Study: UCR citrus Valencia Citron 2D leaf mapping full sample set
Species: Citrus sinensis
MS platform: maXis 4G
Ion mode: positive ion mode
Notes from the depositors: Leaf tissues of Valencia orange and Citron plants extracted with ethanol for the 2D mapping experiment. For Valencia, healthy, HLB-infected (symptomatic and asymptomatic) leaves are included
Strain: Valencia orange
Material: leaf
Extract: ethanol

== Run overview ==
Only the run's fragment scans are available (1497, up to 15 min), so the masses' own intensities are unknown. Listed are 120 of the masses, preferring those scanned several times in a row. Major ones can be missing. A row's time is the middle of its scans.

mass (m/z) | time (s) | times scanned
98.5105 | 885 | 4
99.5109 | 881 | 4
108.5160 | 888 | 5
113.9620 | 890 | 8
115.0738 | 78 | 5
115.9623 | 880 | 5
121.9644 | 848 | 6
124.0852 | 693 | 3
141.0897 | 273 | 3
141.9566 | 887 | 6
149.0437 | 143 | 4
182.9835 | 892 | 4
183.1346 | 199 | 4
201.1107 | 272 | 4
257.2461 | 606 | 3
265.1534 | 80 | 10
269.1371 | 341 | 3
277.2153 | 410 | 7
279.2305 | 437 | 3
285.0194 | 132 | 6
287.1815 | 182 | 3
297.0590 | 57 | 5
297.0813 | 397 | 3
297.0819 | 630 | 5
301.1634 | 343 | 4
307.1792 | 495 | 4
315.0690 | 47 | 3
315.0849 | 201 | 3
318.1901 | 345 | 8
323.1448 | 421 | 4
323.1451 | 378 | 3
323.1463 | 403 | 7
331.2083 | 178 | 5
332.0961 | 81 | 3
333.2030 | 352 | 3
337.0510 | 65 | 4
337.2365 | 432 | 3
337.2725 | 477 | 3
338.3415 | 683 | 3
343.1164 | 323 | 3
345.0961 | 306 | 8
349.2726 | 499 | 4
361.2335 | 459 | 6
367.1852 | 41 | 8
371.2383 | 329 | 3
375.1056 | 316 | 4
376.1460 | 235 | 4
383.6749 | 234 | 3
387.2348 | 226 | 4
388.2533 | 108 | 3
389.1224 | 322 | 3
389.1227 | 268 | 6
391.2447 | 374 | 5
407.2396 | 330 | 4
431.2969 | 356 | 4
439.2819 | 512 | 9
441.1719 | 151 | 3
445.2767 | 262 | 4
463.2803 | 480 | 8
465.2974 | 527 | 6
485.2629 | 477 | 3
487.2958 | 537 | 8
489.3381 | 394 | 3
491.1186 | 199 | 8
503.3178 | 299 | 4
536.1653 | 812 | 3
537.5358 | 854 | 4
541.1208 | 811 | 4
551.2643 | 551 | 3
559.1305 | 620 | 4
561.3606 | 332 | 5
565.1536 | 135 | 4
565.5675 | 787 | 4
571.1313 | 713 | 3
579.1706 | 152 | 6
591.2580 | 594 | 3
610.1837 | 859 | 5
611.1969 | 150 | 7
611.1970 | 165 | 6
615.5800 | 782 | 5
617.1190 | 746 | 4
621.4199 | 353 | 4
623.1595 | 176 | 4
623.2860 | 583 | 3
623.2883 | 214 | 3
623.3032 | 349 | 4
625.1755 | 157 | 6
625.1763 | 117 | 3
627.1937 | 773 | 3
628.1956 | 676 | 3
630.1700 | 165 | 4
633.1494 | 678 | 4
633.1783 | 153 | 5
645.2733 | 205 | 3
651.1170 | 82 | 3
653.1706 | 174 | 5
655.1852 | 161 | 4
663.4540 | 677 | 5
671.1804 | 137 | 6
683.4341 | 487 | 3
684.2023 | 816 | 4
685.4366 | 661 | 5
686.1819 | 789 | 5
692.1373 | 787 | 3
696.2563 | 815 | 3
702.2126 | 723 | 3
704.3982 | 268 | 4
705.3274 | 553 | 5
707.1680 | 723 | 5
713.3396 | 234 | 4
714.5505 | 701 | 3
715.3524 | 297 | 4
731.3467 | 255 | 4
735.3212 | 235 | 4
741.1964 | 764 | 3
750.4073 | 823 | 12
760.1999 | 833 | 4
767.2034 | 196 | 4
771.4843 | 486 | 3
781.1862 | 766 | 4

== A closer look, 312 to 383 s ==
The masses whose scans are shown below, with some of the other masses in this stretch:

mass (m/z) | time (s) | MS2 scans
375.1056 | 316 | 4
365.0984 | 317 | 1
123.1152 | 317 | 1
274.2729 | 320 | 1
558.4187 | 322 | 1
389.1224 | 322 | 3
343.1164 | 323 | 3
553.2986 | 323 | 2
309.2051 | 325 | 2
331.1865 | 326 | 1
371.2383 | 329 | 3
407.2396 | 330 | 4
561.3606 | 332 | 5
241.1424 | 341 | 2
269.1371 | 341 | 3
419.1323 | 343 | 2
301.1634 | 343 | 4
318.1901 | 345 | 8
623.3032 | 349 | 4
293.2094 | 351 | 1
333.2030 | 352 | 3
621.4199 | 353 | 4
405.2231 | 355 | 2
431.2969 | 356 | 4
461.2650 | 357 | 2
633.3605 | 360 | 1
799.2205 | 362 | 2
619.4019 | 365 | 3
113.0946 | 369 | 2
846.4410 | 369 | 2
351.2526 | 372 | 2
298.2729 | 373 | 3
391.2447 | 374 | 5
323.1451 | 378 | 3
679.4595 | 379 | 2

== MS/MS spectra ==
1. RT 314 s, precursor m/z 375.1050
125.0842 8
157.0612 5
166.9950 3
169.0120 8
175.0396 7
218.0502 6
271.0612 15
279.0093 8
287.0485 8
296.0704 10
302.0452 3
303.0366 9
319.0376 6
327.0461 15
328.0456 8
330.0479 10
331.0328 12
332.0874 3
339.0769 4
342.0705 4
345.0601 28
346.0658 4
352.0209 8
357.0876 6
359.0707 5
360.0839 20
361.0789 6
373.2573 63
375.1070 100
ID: Composition C19H19O8+; not identified further. A better scan would help confirm this.

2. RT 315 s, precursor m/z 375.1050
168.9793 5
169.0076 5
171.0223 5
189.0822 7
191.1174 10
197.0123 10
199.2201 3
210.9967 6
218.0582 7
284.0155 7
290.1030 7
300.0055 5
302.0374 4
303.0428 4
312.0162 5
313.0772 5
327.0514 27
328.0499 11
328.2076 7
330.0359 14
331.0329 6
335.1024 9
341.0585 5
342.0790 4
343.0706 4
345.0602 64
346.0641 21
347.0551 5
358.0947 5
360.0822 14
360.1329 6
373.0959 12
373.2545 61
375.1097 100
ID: Composition C19H19O8+; not identified further. A better scan would help confirm this.

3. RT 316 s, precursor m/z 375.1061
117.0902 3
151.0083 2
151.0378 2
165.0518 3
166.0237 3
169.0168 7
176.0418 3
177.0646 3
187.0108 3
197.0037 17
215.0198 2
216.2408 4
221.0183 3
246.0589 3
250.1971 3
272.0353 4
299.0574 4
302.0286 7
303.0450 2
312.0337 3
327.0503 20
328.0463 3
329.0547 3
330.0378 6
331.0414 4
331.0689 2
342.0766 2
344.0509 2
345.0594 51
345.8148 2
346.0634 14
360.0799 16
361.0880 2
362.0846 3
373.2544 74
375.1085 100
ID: C19H19O8+; most likely C19H18O8 as [M+H]+. No structure assigned.

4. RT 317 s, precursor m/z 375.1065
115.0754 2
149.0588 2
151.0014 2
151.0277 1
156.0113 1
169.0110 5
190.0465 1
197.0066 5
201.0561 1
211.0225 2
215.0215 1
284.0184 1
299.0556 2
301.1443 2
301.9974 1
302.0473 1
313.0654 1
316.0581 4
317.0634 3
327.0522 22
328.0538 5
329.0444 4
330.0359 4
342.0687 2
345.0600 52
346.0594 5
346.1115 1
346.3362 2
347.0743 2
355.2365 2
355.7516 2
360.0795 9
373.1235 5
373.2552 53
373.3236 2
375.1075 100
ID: Composition C19H19O8+; not identified further. A better scan would help confirm this.

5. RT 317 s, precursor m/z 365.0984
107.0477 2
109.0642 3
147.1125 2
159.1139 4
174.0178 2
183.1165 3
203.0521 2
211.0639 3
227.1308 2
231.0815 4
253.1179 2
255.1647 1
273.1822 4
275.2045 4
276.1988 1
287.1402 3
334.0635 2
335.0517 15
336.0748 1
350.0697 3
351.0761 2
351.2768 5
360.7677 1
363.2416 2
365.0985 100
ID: Composition C19H18NaO6+; not identified further. A better scan would help confirm this.

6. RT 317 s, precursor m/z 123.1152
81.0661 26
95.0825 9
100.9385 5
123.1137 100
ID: Ion formula probably C7H16Na+.
Possible structures for C7H16 [M+Na]+ (probability):
  Heptane, CCCCCCC 0.41
  none of these 0.59

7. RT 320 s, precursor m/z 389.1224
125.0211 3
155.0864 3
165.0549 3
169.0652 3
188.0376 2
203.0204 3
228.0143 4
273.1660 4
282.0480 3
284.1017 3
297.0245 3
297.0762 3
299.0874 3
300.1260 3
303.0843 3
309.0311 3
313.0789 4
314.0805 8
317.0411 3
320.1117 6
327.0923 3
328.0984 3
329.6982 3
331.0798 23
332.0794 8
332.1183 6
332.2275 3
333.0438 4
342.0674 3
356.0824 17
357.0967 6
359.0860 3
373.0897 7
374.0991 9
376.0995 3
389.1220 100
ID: [M+H]+ of C20H20O8; probably Artemetin, COc1ccc(-c2oc3cc(OC)c(OC)c(O)c3c(=O)c2OC)cc1OC or a near isomer.

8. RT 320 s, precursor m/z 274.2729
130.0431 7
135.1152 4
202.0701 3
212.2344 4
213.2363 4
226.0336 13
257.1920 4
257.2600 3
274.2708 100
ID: Ion formula probably C16H36NO2+. A better scan would help confirm this.

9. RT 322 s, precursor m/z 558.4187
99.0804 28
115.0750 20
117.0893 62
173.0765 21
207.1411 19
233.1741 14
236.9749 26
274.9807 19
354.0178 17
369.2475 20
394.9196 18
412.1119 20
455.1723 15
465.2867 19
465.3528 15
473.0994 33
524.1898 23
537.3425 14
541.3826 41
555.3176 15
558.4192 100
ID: Composition C27H60NO10+; not identified further. A better scan would help confirm this.

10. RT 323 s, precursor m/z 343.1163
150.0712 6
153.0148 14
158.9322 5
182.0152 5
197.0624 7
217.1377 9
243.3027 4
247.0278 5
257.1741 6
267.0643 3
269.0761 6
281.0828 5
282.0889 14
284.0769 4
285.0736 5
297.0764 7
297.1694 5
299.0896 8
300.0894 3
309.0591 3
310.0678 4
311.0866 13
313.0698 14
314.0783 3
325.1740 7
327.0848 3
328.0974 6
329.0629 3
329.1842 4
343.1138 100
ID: C19H19O6+; most likely C19H18O6 as [M+H]+. No structure assigned.

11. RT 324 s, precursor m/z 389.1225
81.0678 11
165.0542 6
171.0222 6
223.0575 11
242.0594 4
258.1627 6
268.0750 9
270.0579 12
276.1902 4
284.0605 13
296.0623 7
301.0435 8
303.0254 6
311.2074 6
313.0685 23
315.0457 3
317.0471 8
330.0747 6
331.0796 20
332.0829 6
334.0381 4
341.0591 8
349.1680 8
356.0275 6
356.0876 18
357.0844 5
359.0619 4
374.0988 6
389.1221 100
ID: Ion formula probably C20H21O8+.

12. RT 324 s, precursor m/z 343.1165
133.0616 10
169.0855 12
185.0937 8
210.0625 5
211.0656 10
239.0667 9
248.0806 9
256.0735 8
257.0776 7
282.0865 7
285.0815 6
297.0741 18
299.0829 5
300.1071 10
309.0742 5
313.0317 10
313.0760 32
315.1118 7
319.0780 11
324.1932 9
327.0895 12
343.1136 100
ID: C19H19O6+; most likely C19H18O6 as [M+H]+. No structure assigned.

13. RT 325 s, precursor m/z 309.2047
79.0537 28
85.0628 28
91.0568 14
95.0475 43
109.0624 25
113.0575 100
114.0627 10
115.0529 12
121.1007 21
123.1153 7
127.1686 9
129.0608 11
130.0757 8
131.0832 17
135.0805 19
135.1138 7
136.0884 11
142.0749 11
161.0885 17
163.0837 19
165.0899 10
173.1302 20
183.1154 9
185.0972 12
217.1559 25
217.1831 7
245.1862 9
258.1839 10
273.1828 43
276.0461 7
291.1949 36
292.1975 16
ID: Ion formula probably C18H29O4+. A better scan would help confirm this. Some main peaks are unassigned, so the spectrum may be mixed.

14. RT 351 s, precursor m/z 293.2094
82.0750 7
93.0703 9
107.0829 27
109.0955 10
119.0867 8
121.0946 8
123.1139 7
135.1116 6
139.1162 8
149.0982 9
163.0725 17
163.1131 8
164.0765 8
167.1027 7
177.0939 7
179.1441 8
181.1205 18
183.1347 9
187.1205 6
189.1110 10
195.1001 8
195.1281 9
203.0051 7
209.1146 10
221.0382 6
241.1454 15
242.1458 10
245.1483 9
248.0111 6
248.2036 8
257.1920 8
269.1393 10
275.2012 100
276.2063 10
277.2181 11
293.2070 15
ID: Ion formula probably C18H29O3+. A better scan would help confirm this.
Assigned peaks:
  93.0703 C7H9+
  181.1205 C11H17O2+ (C7H12O lost)
  195.1001 C11H15O3+ (C7H14 lost)
  275.2012 C18H27O2+ (H2O lost)
  293.2070 C18H29O3+ (precursor)

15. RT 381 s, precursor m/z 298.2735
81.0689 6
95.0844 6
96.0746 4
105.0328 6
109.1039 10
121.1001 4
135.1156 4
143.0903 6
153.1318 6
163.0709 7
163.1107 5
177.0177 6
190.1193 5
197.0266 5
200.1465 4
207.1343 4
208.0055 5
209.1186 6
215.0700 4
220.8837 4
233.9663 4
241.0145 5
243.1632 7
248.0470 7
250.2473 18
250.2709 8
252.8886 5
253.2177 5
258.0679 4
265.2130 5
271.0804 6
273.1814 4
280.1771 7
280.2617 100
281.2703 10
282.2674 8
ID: C18H36NO2+; most likely C18H35NO2 as [M+H]+. No structure assigned.
Assigned peaks:
  81.0689 C6H9+
  95.0844 C7H11+
  121.1001 C9H13+
  135.1156 C10H15+
  163.1107 C11H15O+
  280.2617 C18H34NO+ (H2O lost)

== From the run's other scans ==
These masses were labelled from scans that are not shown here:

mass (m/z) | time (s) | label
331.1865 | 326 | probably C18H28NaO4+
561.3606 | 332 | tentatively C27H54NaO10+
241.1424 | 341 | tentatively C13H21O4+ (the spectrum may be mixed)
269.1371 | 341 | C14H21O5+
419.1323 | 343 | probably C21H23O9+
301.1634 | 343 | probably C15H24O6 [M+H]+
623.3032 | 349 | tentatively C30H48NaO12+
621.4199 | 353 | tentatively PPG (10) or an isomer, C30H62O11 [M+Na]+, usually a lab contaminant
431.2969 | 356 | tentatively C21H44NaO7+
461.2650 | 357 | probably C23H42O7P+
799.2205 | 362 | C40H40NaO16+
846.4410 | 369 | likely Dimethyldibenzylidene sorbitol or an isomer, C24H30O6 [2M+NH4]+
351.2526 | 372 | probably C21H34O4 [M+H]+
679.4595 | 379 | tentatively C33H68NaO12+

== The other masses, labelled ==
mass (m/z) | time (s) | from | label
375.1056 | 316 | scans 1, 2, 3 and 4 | probably C19H18O8 [M+H]+
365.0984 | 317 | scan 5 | probably C19H18NaO6+
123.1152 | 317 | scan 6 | tentatively C7H16Na+
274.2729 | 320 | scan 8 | tentatively C16H36NO2+
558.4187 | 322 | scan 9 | probably C27H60NO10+
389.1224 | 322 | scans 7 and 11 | likely Artemetin or an isomer, C20H20O8 [M+H]+
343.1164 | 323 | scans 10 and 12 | probably C19H18O6 [M+H]+
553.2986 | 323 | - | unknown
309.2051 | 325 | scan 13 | tentatively C18H29O4+ (the spectrum may be mixed)
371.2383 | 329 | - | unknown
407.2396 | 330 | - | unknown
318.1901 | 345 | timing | probably [M+NH4]+ of the molecule that gives 301.1634 (C15H24O6)
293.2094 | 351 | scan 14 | tentatively C18H29O3+
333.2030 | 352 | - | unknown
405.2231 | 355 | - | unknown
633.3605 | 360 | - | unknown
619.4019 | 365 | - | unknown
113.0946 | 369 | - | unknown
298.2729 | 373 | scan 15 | probably C18H35NO2 [M+H]+
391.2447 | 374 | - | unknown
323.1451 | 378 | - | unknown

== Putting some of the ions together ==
- At 343 s, 2 masses probably come from one molecule, C15H24O6: 301.1634 [M+H]+ and 318.1901 [M+NH4]+.